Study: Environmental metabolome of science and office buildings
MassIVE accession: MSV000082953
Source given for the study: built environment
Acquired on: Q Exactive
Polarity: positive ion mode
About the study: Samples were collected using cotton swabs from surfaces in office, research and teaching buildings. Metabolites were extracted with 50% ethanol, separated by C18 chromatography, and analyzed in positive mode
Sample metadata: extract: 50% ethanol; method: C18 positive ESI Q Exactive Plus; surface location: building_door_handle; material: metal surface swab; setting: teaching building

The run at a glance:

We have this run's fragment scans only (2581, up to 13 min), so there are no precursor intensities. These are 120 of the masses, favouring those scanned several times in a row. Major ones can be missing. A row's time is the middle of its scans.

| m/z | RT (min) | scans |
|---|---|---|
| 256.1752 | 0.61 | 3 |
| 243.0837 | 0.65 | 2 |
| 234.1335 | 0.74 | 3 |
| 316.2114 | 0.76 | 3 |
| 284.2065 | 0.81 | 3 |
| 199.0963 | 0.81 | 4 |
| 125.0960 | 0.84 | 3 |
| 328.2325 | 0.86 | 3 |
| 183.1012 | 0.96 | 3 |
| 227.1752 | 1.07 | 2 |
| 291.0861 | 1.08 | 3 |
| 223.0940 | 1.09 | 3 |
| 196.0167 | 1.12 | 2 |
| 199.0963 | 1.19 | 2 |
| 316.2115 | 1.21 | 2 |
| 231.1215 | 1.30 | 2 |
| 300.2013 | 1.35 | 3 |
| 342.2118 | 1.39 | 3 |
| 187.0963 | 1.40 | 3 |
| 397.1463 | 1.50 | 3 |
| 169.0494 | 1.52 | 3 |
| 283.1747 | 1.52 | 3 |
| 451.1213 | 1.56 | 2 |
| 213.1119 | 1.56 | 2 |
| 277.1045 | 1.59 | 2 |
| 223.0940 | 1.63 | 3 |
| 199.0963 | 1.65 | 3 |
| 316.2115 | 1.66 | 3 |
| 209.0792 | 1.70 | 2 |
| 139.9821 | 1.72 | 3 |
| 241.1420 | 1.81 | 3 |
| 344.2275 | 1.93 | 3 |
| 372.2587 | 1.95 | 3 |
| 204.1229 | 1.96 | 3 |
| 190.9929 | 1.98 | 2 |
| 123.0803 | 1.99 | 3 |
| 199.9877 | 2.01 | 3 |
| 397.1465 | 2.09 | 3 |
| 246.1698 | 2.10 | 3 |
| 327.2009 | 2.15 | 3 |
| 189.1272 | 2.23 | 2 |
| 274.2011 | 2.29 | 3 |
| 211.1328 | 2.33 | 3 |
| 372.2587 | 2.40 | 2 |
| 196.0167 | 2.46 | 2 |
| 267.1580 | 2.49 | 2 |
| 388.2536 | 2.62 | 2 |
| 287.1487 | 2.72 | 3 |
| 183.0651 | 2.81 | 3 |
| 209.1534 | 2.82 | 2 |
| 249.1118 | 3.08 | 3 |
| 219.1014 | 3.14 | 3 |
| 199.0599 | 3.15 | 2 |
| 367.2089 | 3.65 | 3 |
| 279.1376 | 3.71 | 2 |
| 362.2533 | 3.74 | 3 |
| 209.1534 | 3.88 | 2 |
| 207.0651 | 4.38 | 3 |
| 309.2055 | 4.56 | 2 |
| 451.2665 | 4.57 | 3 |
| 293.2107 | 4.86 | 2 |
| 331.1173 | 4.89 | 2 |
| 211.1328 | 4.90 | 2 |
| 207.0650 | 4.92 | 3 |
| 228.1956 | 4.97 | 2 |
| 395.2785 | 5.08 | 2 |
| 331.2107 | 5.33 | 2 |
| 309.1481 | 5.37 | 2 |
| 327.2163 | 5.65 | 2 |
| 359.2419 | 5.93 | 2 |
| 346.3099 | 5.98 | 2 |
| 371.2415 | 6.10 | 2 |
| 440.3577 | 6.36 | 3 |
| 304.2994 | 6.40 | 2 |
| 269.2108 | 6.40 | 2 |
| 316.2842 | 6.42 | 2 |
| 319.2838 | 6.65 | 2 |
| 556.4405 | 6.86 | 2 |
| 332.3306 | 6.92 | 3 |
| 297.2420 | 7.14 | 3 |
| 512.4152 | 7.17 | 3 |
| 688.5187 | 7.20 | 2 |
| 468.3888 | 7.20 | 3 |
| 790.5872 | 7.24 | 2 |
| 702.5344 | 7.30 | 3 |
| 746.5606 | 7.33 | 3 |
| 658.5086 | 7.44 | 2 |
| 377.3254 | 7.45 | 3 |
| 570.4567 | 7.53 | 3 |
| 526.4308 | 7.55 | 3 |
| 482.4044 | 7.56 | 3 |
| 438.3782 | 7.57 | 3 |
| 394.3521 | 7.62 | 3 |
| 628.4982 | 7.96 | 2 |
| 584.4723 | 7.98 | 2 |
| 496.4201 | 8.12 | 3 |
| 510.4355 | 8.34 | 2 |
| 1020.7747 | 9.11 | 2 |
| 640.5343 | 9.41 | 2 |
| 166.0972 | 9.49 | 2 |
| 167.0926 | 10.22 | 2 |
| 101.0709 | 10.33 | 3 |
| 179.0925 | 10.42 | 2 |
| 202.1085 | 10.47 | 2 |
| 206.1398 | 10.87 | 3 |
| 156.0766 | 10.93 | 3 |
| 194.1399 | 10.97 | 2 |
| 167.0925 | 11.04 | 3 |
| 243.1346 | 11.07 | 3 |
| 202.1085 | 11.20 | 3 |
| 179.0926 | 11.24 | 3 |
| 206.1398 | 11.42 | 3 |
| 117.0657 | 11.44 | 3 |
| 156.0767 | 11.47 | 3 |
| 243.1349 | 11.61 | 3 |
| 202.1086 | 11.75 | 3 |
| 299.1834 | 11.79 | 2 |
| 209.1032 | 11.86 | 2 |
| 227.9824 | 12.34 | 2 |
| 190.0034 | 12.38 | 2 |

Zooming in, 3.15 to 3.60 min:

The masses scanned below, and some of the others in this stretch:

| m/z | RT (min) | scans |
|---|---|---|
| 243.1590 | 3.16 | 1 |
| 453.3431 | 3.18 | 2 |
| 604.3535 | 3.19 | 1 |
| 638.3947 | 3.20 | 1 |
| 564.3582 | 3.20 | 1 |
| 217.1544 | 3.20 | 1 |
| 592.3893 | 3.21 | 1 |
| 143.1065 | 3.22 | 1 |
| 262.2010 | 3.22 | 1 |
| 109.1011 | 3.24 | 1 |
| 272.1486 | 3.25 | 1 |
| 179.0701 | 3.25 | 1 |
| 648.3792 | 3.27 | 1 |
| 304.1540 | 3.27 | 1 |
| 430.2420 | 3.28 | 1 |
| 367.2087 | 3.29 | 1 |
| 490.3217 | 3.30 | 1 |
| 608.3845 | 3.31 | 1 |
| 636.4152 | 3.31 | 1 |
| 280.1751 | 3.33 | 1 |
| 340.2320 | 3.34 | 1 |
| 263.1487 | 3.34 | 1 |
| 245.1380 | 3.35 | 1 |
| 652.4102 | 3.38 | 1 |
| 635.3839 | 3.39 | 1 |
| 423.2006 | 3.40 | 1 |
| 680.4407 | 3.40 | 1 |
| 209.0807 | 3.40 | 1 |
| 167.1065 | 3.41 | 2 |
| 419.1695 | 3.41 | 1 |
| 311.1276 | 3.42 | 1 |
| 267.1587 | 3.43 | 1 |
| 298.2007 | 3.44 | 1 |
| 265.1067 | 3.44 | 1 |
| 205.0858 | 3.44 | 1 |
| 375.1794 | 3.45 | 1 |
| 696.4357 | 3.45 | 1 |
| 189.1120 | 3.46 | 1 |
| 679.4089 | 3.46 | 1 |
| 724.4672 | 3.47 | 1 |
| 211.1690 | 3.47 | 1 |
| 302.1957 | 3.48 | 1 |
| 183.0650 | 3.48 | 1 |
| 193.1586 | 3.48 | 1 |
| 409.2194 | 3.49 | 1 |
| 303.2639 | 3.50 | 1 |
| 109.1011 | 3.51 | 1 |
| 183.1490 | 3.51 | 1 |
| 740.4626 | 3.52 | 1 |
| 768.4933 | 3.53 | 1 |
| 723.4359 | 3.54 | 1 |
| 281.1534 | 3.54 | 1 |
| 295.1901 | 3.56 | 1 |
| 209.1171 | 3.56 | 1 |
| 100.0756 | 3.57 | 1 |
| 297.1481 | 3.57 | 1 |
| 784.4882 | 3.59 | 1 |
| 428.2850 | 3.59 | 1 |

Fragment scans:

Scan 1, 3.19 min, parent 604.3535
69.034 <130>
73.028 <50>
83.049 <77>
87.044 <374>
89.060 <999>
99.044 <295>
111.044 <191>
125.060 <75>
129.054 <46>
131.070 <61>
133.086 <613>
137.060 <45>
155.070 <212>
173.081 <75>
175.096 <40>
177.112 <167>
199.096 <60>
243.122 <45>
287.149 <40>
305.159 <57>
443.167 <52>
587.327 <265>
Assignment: Likely formula C26H50O14 ([M+NH4]+, ion C26H54NO14+). Estimated probability 0.96.
Assigned peaks:
  69.034 C4H5O+
  73.028 C3H5O2+
  83.049 C5H7O+
  87.044 C4H7O2+
  89.060 C4H9O2+
  99.044 C5H7O2+
  111.044 C6H7O2+
  125.060 C7H9O2+
  129.054 C6H9O3+
  131.070 C6H11O3+
  133.086 C6H13O3+
  137.060 C8H9O2+
  155.070 C8H11O3+
  173.081 C8H13O4+
  175.096 C8H15O4+
  177.112 C8H17O4+
  199.096 C10H15O4+
  243.122 C12H19O5+
  287.149 C14H23O6+
  305.159 C14H25O7+
  587.327 C26H51O14+ (NH3 lost)

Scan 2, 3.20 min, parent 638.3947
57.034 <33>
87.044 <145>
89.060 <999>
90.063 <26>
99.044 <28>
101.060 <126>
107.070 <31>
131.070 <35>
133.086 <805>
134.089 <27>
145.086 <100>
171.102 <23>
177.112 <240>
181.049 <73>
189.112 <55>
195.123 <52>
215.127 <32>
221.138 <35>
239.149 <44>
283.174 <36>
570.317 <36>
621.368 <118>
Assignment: Level 3: related to the [M+NH4]+ ion of HO-PEG13-OH, OCCOCCOCCOCCOCCOCCOCCOCCOCCOCCOCCOCCOCCO, with +CH2O (+30.0106 Da). Likely C27H56O15, observed as [M+NH4]+. Treat the relationship as a lead only.
Assigned peaks:
  87.044 C4H7O2+
  89.060 C4H9O2+
  133.086 C6H13O3+
  177.112 C8H17O4+
  221.138 C10H21O5+

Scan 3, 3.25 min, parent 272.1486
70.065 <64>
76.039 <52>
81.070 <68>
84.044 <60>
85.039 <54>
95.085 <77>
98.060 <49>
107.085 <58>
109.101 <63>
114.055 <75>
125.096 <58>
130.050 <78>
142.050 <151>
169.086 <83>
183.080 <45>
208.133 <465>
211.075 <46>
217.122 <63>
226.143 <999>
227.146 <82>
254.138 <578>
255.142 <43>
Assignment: Likely formula C13H21NO5 ([M+H]+, ion C13H22NO5+). Estimated probability 0.78. Likely class: Carboxylic acids and derivatives.
Assigned peaks:
  70.065 C4H8N+
  76.039 C2H6NO2+ (C11H16O3 lost)
  81.070 C6H9+ (C7H13NO5 lost)
  84.044 C4H6NO+ (C9H16O4 lost)
  95.085 C7H11+ (C6H11NO5 lost)
  98.060 C5H8NO+ (C8H14O4 lost)
  107.085 C8H11+ (C5H11NO5 lost)
  109.101 C8H13+ (C5H9NO5 lost)
  114.055 C5H8NO2+ (C8H14O3 lost)
  125.096 C8H13O+ (C5H9NO4 lost)
  130.050 C5H8NO3+ (C8H14O2 lost)
  142.050 C6H8NO3+ (C7H14O2 lost)
  169.086 C9H13O3+ (C4H9NO2 lost)
  183.080 C13H11O+
  208.133 C12H18NO2+ (CH2O2 + H2O lost)
  226.143 C12H20NO3+ (CH2O2 lost)
  254.138 C13H20NO4+ (H2O lost)

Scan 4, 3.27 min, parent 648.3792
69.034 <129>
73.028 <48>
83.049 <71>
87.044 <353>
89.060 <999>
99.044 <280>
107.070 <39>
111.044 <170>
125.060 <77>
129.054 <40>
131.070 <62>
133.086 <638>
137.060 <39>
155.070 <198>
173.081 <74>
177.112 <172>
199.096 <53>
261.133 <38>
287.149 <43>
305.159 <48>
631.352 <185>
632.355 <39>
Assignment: Likely formula C28H54O15 ([M+NH4]+, ion C28H58NO15+). Estimated probability 0.97.
Possible structures for C28H54O15 [M+NH4]+ (probability):
  OCCOCCOCCOCCOCCOCCOC1COC2C(OCCOCCOCCOCCOCCO)COC12 (in silico) 14%
  none of these 86%
Assigned peaks:
  69.034 C4H5O+
  73.028 C3H5O2+
  83.049 C5H7O+
  87.044 C4H7O2+
  89.060 C4H9O2+
  99.044 C5H7O2+
  111.044 C6H7O2+
  125.060 C7H9O2+
  131.070 C6H11O3+
  133.086 C6H13O3+
  155.070 C8H11O3+
  173.081 C8H13O4+
  177.112 C8H17O4+
  199.096 C10H15O4+
  287.149 C14H23O6+
  305.159 C14H25O7+
  631.352 C28H55O15+ (NH3 lost)

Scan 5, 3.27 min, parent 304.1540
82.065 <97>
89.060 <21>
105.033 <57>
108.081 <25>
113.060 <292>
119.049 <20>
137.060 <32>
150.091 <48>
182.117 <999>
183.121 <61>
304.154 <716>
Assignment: Level 3: C17H21NO4 | [M+H]+ | Cocaine or isomer | COC(=O)C1C(OC(=O)c2ccccc2)CC2CCC1N2C.
Assigned peaks:
  82.065 C5H8N+
  105.033 C7H5O+ (C10H17NO3 lost)
  108.081 C7H10N+ (C10H12O4 lost)
  119.049 C8H7O+ (C9H15NO3 lost)
  150.091 C9H12NO+ (C8H10O3 lost)
  182.117 C10H16NO2+ (C7H6O2 lost)
  304.154 C17H22NO4+ (precursor)

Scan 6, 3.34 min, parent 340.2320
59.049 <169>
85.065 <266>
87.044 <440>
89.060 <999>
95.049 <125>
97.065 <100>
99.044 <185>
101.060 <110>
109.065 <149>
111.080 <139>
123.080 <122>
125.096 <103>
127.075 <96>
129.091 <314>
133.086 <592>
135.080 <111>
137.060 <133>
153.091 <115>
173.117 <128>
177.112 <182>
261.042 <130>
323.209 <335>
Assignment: Likely formula C15H30O7 ([M+NH4]+, ion C15H34NO7+). Estimated probability 0.90.
Possible structures for C15H30O7 [M+NH4]+ (probability):
  C=CCOCCOCCOCCOCCOCCOCCO 54%
  C=C(C)OCCOCCOCCOCCOCCOCCO 4%
  none of these 42%
Assigned peaks:
  59.049 C3H7O+
  85.065 C5H9O+
  87.044 C4H7O2+
  89.060 C4H9O2+
  95.049 C6H7O+
  97.065 C6H9O+
  99.044 C5H7O2+
  101.060 C5H9O2+
  109.065 C7H9O+
  111.080 C7H11O+
  123.080 C8H11O+
  125.096 C8H13O+
  127.075 C7H11O2+
  129.091 C7H13O2+
  133.086 C6H13O3+
  135.080 C9H11O+
  137.060 C8H9O2+
  153.091 C9H13O2+
  173.117 C9H17O3+
  177.112 C8H17O4+ (C7H17NO3 lost)

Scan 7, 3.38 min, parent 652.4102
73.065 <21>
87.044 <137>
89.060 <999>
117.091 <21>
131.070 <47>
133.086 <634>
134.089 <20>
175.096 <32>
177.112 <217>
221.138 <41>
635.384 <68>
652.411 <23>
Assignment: C28H58O15, [M+NH4]+: HO-PEG14-OH or an isomer (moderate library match). C(CO)OCCOCCOCCOCCOCCOCCOCCOCCOCCOCCOCCOCCOCCO.
Assigned peaks:
  73.065 C4H9O+
  87.044 C4H7O2+
  89.060 C4H9O2+
  117.091 C6H13O2+
  131.070 C6H11O3+
  133.086 C6H13O3+
  175.096 C8H15O4+
  177.112 C8H17O4+
  221.138 C10H21O5+
  652.411 C28H62NO15+ (precursor)

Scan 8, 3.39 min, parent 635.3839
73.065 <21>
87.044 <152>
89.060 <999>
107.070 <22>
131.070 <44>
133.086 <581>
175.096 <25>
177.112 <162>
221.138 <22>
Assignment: Comes out with scan 7, and together they fit one molecule, C28H58O15, as [M+NH4]+ there and [M+H]+ here. [M+H]+ of C28H58O15, probably HO-PEG14-OH, OCCOCCOCCOCCOCCOCCOCCOCCOCCOCCOCCOCCOCCOCCO. Estimated probability 0.83. Likely class: Organooxygen compounds.
Possible structures for C28H58O15 [M+H]+ (probability):
  HO-PEG14-OH, OCCOCCOCCOCCOCCOCCOCCOCCOCCOCCOCCOCCOCCOCCO 83%
  none of these 17%
Assigned peaks:
  87.044 C4H7O2+
  89.060 C4H9O2+ (*CCOCCO)
  131.070 C6H11O3+
  133.086 C6H13O3+ (*CCOCCOCCO)
  177.112 C8H17O4+ (*CCOCCOCCOCCO)

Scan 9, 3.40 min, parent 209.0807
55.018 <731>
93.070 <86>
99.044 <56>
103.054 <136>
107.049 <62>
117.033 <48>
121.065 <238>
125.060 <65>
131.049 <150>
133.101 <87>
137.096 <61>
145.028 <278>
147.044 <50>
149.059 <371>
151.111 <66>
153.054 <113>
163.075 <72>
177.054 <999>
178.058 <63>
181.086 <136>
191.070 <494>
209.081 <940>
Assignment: [M+H]+ of C11H12O4. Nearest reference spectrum Sinapaldehyde, COc1cc(C=CC=O)cc(OC)c1O; the fit is partial, so an isomer is as likely.
Assigned peaks:
  55.018 C3H3O+ (C8H10O3 lost)
  93.070 C7H9+ (C4H4O4 lost)
  103.054 C8H7+ (C3H6O4 lost)
  107.049 C7H7O+ (C4H6O3 lost)
  117.033 C8H5O+ (C3H8O3 lost)
  121.065 C8H9O+ (C3H4O3 lost)
  131.049 C9H7O+ (C2H6O3 lost)
  145.028 C9H5O2+
  147.044 C9H7O2+ (C2H6O2 lost)
  149.059 C9H9O2+ (C2H4O2 lost)
  153.054 C8H9O3+ (C3H4O lost)
  177.054 C10H9O3+ (CH4O lost)
  191.070 C11H11O3+ (H2O lost)
  209.081 C11H13O4+ (precursor)

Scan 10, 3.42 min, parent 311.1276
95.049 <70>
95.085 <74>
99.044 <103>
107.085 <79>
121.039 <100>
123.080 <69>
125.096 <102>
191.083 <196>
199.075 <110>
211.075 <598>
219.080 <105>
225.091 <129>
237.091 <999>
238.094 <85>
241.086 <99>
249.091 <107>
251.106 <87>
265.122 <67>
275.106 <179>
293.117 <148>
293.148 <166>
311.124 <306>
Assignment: Tentative composition C19H19O4+. May be an in-source fragment. Estimated probability 0.76.
Assigned peaks:
  95.049 C6H7O+
  95.085 C7H11+
  99.044 C5H7O2+
  107.085 C8H11+
  123.080 C8H11O+ (C11H8O3 lost)
  125.096 C8H13O+ (C11H6O3 lost)
  199.075 C13H11O2+ (C6H8O2 lost)
  211.075 C14H11O2+ (C5H8O2 lost)
  219.080 C16H11O+ (C3H8O3 lost)
  225.091 C15H13O2+ (C4H6O2 lost)
  237.091 C16H13O2+ (C3H6O2 lost)
  241.086 C15H13O3+ (C4H6O lost)
  249.091 C17H13O2+ (C2H6O2 lost)
  251.106 C17H15O2+ (C2H4O2 lost)
  265.122 C18H17O2+ (CH2O2 lost)
  275.106 C19H15O2+ (2 H2O lost)
  293.117 C19H17O3+ (H2O lost)

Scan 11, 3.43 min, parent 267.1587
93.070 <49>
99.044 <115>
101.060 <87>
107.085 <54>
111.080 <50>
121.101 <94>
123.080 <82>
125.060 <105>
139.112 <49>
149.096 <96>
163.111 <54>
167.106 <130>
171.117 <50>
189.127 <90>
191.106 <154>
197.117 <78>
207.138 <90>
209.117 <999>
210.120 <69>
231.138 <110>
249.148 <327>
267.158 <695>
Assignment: The ion is C15H23O4+. Estimated probability 1.00.
Assigned peaks:
  93.070 C7H9+ (C8H14O4 lost)
  99.044 C5H7O2+ (C10H16O2 lost)
  101.060 C5H9O2+ (C10H14O2 lost)
  107.085 C8H11+ (C7H12O4 lost)
  111.080 C7H11O+ (C8H12O3 lost)
  121.101 C9H13+ (C6H10O4 lost)
  123.080 C8H11O+ (C7H12O3 lost)
  125.060 C7H9O2+ (C8H14O2 lost)
  139.112 C9H15O+ (C6H8O3 lost)
  149.096 C10H13O+ (C5H10O3 lost)
  163.111 C11H15O+ (C4H8O3 lost)
  167.106 C10H15O2+ (C5H8O2 lost)
  171.117 C13H15+
  189.127 C13H17O+ (C2H6O3 lost)
  191.106 C12H15O2+ (C3H8O2 lost)
  197.117 C11H17O3+ (C4H6O lost)
  207.138 C13H19O2+ (C2H4O2 lost)
  209.117 C12H17O3+ (C3H6O lost)
  231.138 C15H19O2+ (2 H2O lost)
  249.148 C15H21O3+ (H2O lost)
  267.158 C15H23O4+ (precursor)

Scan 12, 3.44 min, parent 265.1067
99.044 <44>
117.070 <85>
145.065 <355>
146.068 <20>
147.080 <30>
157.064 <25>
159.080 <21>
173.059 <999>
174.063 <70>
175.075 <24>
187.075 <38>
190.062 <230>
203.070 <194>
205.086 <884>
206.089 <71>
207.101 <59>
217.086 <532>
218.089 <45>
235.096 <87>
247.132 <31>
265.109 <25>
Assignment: The ion is C14H17O5+. Estimated probability 1.00.
Assigned peaks:
  99.044 C5H7O2+ (C9H10O3 lost)
  117.070 C9H9+ (C5H8O5 lost)
  145.065 C10H9O+ (C4H8O4 lost)
  173.059 C11H9O2+ (C3H8O3 lost)
  190.062 C11H10O3+•
  203.070 C12H11O3+ (C2H6O2 lost)
  205.086 C12H13O3+ (C2H4O2 lost)
  207.101 C12H15O3+ (C2H2O2 lost)
  217.086 C13H13O3+ (CH4O2 lost)
  235.096 C13H15O4+ (CH2O lost)
  265.109 C14H17O5+ (precursor)

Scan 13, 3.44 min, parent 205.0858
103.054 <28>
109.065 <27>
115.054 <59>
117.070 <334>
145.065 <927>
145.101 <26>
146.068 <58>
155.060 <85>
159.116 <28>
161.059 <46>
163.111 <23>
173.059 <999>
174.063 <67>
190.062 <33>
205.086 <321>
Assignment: The ion is C12H13O3+. Estimated probability 1.00.
Assigned peaks:
  115.054 C9H7+ (C3H6O3 lost)
  117.070 C9H9+ (C3H4O3 lost)
  145.065 C10H9O+ (C2H4O2 lost)
  161.059 C10H9O2+ (C2H4O lost)
  173.059 C11H9O2+ (CH4O lost)
  205.086 C12H13O3+ (precursor)

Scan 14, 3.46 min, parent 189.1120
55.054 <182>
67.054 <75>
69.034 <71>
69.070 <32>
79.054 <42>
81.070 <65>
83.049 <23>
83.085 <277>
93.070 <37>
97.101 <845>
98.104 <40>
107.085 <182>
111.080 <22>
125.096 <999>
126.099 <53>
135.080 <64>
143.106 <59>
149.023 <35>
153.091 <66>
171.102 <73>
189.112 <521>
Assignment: The ion is C9H17O4+. Estimated probability 1.00. Likely class: Fatty Acyls. May be an in-source fragment.
Assigned peaks:
  55.054 C4H7+ (C5H10O4 lost)
  67.054 C5H7+ (C4H10O4 lost)
  69.034 C4H5O+ (C5H12O3 lost)
  79.054 C6H7+
  81.070 C6H9+ (C3H8O4 lost)
  83.085 C6H11+ (C3H6O4 lost)
  97.101 C7H13+ (C2H4O4 lost)
  107.085 C8H11+
  125.096 C8H13O+ (CH2O2 + H2O lost)
  135.080 C9H11O+ (3 H2O lost)
  143.106 C8H15O2+ (CH2O2 lost)
  153.091 C9H13O2+ (2 H2O lost)
  171.102 C9H15O3+ (H2O lost)
  189.112 C9H17O4+ (precursor)

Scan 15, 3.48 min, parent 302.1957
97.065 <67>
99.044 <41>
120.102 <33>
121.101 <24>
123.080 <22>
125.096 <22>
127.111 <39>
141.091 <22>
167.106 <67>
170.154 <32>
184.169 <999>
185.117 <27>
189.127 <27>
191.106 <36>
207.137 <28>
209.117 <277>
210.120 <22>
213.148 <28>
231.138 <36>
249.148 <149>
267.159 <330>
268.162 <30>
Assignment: The ion is C15H28NO5+. Estimated probability 1.00.
Assigned peaks:
  97.065 C6H9O+
  99.044 C5H7O2+
  167.106 C10H15O2+ (C5H13NO3 lost)
  184.169 C11H22NO+ (C4H6O4 lost)
  209.117 C12H17O3+
  249.148 C15H21O3+ (2 H2O + NH3 lost)
  267.159 C15H23O4+ (H2O + NH3 lost)

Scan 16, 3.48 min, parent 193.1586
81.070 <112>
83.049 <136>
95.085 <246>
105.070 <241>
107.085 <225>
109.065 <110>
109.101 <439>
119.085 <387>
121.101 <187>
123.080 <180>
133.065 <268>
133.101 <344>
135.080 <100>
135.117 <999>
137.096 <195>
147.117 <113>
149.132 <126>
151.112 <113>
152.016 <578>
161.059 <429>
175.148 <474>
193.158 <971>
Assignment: The ion is C13H21O+. Estimated probability 1.00.
Assigned peaks:
  81.070 C6H9+ (C7H12O lost)
  83.049 C5H7O+ (C8H14 lost)
  95.085 C7H11+ (C6H10O lost)
  105.070 C8H9+ (C5H12O lost)
  107.085 C8H11+ (C5H10O lost)
  109.065 C7H9O+ (C6H12 lost)
  109.101 C8H13+ (C5H8O lost)
  119.085 C9H11+ (C4H10O lost)
  121.101 C9H13+ (C4H8O lost)
  123.080 C8H11O+ (C5H10 lost)
  133.101 C10H13+ (C3H8O lost)
  135.080 C9H11O+ (C4H10 lost)
  135.117 C10H15+ (C3H6O lost)
  137.096 C9H13O+ (C4H8 lost)
  147.117 C11H15+ (C2H6O lost)
  149.132 C11H17+ (C2H4O lost)
  151.112 C10H15O+ (C3H6 lost)
  175.148 C13H19+ (H2O lost)
  193.158 C13H21O+ (precursor)

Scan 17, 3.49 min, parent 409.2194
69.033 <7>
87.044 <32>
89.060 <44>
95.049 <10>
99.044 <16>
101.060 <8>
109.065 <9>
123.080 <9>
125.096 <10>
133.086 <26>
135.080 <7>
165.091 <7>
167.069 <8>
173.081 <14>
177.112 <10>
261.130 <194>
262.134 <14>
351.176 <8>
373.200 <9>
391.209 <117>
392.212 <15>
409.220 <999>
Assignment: Likely formula C20H34O7 ([M+Na]+, ion C20H34NaO7+). Estimated probability 0.94.
Assigned peaks:
  87.044 C4H7O2+
  89.060 C4H9O2+
  95.049 C6H7O+
  99.044 C5H7O2+
  109.065 C7H9O+
  123.080 C8H11O+
  125.096 C8H13O+
  133.086 C6H13O3+
  167.069 C9H11O3+
  173.081 C8H13O4+
  177.112 C8H17O4+
  261.130 C10H22NaO6+ (C10H12O lost)
  391.209 C20H32NaO6+ (H2O lost)
  409.220 C20H34NaO7+ (precursor)

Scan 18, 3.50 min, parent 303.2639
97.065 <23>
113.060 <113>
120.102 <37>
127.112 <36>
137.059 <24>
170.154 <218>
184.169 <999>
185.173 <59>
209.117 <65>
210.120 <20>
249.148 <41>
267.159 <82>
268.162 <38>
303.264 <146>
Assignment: Tentative composition C16H35N2O3+. Another ion of the same compound would help confirm this. Estimated probability 0.87.
Assigned peaks:
  113.060 C6H9O2+
  170.154 C10H20NO+ (C6H15NO2 lost)
  184.169 C11H22NO+ (C5H13NO2 lost)
  303.264 C16H35N2O3+ (precursor)

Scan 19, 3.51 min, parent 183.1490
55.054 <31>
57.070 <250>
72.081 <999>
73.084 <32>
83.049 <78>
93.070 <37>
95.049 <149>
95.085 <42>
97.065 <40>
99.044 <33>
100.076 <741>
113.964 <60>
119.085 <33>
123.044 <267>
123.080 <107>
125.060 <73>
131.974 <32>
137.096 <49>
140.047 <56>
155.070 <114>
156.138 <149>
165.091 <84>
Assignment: The ion is C10H19N2O+. Estimated probability 1.00.
Assigned peaks:
  57.070 C4H9+ (C6H10N2O lost)
  72.081 C4H10N+ (C6H9NO lost)
  83.049 C5H7O+ (C5H12N2 lost)
  95.049 C6H7O+ (C4H12N2 lost)
  95.085 C7H11+ (C3H8N2O lost)
  97.065 C6H9O+ (C4H10N2 lost)
  100.076 C5H10NO+ (C5H9N lost)
  123.080 C8H11O+ (C2H8N2 lost)
  137.096 C9H13O+ (CH6N2 lost)
  156.138 C9H18NO+ (HCN lost)

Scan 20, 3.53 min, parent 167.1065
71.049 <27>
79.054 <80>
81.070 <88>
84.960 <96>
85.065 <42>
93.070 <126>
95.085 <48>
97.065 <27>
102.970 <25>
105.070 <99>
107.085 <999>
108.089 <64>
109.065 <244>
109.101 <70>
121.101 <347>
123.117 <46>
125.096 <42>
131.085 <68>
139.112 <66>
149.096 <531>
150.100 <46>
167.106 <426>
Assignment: The ion is C10H15O2+. Estimated probability 1.00.
Assigned peaks:
  79.054 C6H7+ (C4H8O2 lost)
  81.070 C6H9+ (C4H6O2 lost)
  85.065 C5H9O+ (C5H6O lost)
  93.070 C7H9+ (C3H6O2 lost)
  95.085 C7H11+ (C3H4O2 lost)
  105.070 C8H9+ (C2H6O2 lost)
  107.085 C8H11+ (C2H4O2 lost)
  109.065 C7H9O+ (C3H6O lost)
  109.101 C8H13+ (C2H2O2 lost)
  121.101 C9H13+ (CH2O2 lost)
  123.117 C9H15+ (CO2 lost)
  125.096 C8H13O+ (C2H2O lost)
  131.085 C10H11+ (2 H2O lost)
  139.112 C9H15O+ (CO lost)
  149.096 C10H13O+ (H2O lost)
  167.106 C10H15O2+ (precursor)

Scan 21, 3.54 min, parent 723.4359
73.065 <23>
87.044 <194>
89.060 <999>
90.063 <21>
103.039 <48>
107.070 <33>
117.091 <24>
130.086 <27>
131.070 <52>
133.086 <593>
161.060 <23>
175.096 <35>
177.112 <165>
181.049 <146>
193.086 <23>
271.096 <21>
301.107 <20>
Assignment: [M+H]+ of C32H66O17: HO-PEG16-OH, OCCOCCOCCOCCOCCOCCOCCOCCOCCOCCOCCOCCOCCOCCOCCOCCO. Estimated probability 0.94. Likely class: Organooxygen compounds.
Possible structures for C32H66O17 [M+H]+ (probability):
  HO-PEG16-OH, OCCOCCOCCOCCOCCOCCOCCOCCOCCOCCOCCOCCOCCOCCOCCOCCO 94%
  none of these 6%
Assigned peaks:
  87.044 C4H7O2+
  89.060 C4H9O2+ (*CCOCCO)
  103.039 C4H7O3+
  131.070 C6H11O3+
  133.086 C6H13O3+ (*CCOCCOCCO)
  177.112 C8H17O4+ (*CCOCCOCCOCCO)
  181.049 C9H9O4+

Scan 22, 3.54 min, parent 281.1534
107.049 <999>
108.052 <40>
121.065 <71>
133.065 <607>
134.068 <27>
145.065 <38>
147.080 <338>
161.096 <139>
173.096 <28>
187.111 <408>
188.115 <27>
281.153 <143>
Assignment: The ion is C19H21O2+. Estimated probability 0.98.
Assigned peaks:
  107.049 C7H7O+ (C12H14O lost)
  121.065 C8H9O+ (C11H12O lost)
  133.065 C9H9O+ (C10H12O lost)
  147.080 C10H11O+ (C9H10O lost)
  161.096 C11H13O+ (C8H8O lost)
  187.111 C13H15O+ (C6H6O lost)
  281.153 C19H21O2+ (precursor)

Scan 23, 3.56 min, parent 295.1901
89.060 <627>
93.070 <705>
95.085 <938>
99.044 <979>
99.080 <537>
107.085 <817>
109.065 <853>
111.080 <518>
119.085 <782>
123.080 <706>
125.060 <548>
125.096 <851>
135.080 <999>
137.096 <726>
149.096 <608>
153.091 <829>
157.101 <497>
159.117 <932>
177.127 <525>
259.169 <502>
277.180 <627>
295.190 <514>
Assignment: The ion is C17H27O4+. Estimated probability 1.00.
Assigned peaks:
  93.070 C7H9+
  95.085 C7H11+
  99.044 C5H7O2+ (C12H20O2 lost)
  99.080 C6H11O+ (C11H16O3 lost)
  107.085 C8H11+ (C9H16O4 lost)
  109.065 C7H9O+ (C10H18O3 lost)
  111.080 C7H11O+ (C10H16O3 lost)
  119.085 C9H11+ (C8H16O4 lost)
  123.080 C8H11O+ (C9H16O3 lost)
  125.060 C7H9O2+ (C10H18O2 lost)
  125.096 C8H13O+ (C9H14O3 lost)
  135.080 C9H11O+ (C8H16O3 lost)
  137.096 C9H13O+ (C8H14O3 lost)
  149.096 C10H13O+ (C7H14O3 lost)
  153.091 C9H13O2+ (C8H14O2 lost)
  157.101 C12H13+
  159.117 C12H15+ (C5H12O4 lost)
  177.127 C12H17O+ (C5H10O3 lost)
  259.169 C17H23O2+ (2 H2O lost)
  277.180 C17H25O3+ (H2O lost)
  295.190 C17H27O4+ (precursor)

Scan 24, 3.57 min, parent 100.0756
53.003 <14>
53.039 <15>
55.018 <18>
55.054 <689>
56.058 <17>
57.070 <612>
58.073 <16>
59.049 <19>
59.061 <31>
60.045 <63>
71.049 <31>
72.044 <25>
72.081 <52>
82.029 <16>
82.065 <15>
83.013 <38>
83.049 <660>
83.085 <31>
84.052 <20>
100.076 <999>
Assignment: The ion is C5H10NO+. Estimated probability 1.00.
Assigned peaks:
  55.054 C4H7+ (CH3NO lost)
  57.070 C4H9+ (HNCO lost)
  60.045 C2H6NO+ (C3H4 lost)
  71.049 C4H7O+ (CH3N lost)
  72.081 C4H10N+ (CO lost)
  83.049 C5H7O+ (NH3 lost)
  100.076 C5H10NO+ (precursor)

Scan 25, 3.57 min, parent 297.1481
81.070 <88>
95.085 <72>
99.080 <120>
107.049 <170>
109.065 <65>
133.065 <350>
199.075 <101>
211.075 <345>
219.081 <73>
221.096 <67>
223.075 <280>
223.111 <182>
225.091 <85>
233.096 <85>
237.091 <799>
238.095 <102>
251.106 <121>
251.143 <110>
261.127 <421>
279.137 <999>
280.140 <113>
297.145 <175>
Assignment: The ion is C19H21O3+. Estimated probability 0.98.
Assigned peaks:
  81.070 C6H9+
  95.085 C7H11+
  99.080 C6H11O+ (C13H10O2 lost)
  107.049 C7H7O+ (C12H14O2 lost)
  109.065 C7H9O+ (C12H12O2 lost)
  133.065 C9H9O+ (C10H12O2 lost)
  199.075 C13H11O2+ (C6H10O lost)
  211.075 C14H11O2+ (C5H10O lost)
  219.081 C16H11O+
  221.096 C16H13O+ (C3H8O2 lost)
  223.075 C15H11O2+ (C4H10O lost)
  223.111 C16H15O+ (C3H6O2 lost)
  225.091 C15H13O2+ (C4H8O lost)
  233.096 C17H13O+
  237.091 C16H13O2+ (C3H8O lost)
  251.106 C17H15O2+ (C2H6O lost)
  251.143 C18H19O+ (CH2O2 lost)
  261.127 C19H17O+ (2 H2O lost)
  279.137 C19H19O2+ (H2O lost)

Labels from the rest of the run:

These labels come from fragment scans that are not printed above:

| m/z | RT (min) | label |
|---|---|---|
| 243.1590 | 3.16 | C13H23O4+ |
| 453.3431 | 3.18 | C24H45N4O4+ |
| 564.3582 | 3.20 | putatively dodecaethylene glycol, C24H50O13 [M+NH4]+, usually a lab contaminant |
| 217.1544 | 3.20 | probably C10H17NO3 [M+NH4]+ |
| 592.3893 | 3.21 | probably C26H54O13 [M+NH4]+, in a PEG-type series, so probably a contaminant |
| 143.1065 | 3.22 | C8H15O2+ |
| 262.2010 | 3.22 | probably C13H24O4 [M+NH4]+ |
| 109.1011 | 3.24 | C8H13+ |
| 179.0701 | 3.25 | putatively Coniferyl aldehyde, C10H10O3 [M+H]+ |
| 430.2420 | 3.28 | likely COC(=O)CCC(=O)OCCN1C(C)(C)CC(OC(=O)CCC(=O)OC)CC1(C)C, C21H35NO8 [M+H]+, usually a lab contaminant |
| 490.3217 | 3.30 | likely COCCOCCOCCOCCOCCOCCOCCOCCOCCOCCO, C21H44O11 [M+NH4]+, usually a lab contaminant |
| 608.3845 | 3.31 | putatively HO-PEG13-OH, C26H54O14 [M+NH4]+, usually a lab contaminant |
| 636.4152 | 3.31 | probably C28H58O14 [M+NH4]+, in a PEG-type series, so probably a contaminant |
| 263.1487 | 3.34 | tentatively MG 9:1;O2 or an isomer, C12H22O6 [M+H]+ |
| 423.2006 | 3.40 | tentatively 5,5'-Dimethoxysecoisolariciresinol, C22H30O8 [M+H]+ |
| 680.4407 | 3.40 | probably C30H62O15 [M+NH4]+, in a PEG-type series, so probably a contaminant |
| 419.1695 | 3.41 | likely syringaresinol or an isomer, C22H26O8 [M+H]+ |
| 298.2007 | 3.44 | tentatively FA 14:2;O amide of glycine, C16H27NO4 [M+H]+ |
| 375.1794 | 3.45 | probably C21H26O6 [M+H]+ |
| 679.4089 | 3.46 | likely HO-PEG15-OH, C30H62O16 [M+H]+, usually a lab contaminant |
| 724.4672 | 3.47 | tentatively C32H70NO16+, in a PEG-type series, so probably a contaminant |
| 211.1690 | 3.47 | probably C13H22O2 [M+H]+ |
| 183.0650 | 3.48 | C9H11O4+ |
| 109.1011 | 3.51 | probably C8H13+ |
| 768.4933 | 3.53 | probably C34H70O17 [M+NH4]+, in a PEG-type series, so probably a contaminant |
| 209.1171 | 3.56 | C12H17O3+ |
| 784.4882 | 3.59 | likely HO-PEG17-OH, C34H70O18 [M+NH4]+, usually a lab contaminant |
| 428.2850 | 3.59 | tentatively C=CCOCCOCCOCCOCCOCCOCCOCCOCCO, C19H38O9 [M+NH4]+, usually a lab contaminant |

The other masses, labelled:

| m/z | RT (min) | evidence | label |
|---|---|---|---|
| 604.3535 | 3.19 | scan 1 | probably C26H50O14 [M+NH4]+ |
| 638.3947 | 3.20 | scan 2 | probably C27H56O15 [M+NH4]+ |
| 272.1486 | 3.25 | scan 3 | probably C13H21NO5 [M+H]+ |
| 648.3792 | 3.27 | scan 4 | probably C28H54O15 [M+NH4]+ |
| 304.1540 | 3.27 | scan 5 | tentatively Cocaine or an isomer, C17H21NO4 [M+H]+ |
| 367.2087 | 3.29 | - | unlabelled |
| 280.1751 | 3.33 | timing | probably [M+NH4]+ of the molecule that gives 263.1487 (tentatively MG 9:1;O2 or an isomer) |
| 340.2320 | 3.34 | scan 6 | probably C15H30O7 [M+NH4]+ |
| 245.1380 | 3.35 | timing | probably [M+H-H2O]+ of the molecule that gives 263.1487 (tentatively MG 9:1;O2 or an isomer) |
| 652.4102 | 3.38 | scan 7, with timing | probably [M+NH4]+ of the molecule that gives 635.3839 (likely HO-PEG14-OH), usually a lab contaminant |
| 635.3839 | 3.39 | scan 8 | likely HO-PEG14-OH, C28H58O15 [M+H]+, usually a lab contaminant |
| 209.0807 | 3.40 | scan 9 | tentatively Sinapaldehyde or an isomer, C11H12O4 [M+H]+ |
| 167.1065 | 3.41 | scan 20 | C10H15O2+ |
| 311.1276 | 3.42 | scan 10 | tentatively C19H19O4+ |
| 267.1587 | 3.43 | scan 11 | C15H23O4+ |
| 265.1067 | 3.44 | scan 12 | C14H17O5+ |
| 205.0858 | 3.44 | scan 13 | C12H13O3+ |
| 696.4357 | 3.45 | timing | probably [M+NH4]+ of the molecule that gives 679.4089 (likely HO-PEG15-OH), usually a lab contaminant |
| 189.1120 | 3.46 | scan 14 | C9H17O4+ |
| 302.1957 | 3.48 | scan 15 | C15H28NO5+ |
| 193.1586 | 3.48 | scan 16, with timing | probably [M+H-H2O]+ of the molecule that gives 211.1690 (C13H22O2) |
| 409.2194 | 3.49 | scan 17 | probably C20H34O7 [M+Na]+ |
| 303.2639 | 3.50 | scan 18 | tentatively C16H35N2O3+ |
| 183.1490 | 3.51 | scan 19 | C10H19N2O+ |
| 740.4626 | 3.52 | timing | probably [M+NH4]+ of the molecule that gives 723.4359 (HO-PEG16-OH), usually a lab contaminant |
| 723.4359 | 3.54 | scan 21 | HO-PEG16-OH, C32H66O17 [M+H]+, usually a lab contaminant |
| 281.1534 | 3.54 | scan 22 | C19H21O2+ |
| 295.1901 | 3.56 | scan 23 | C17H27O4+ |
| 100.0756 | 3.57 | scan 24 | C5H10NO+ |
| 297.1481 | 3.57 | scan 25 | C19H21O3+ |

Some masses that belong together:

- At 3.34 min, 3 masses probably come from one molecule, tentatively MG 9:1;O2 or an isomer (C12H22O6): 263.1487 [M+H]+, 280.1751 [M+NH4]+ and 245.1380 [M+H-H2O]+.
- At 3.39 min, 2 masses probably come from one molecule, likely HO-PEG14-OH (C28H58O15), usually a lab contaminant: 635.3839 [M+H]+ and 652.4102 [M+NH4]+.
- At 3.46 min, 2 masses probably come from one molecule, likely HO-PEG15-OH (C30H62O16), usually a lab contaminant: 679.4089 [M+H]+ and 696.4357 [M+NH4]+.
- At 3.47 min, 2 masses probably come from one molecule, C13H22O2: 211.1690 [M+H]+ and 193.1586 [M+H-H2O]+.
- At 3.54 min, 2 masses probably come from one molecule, HO-PEG16-OH (C32H66O17), usually a lab contaminant: 723.4359 [M+H]+ and 740.4626 [M+NH4]+.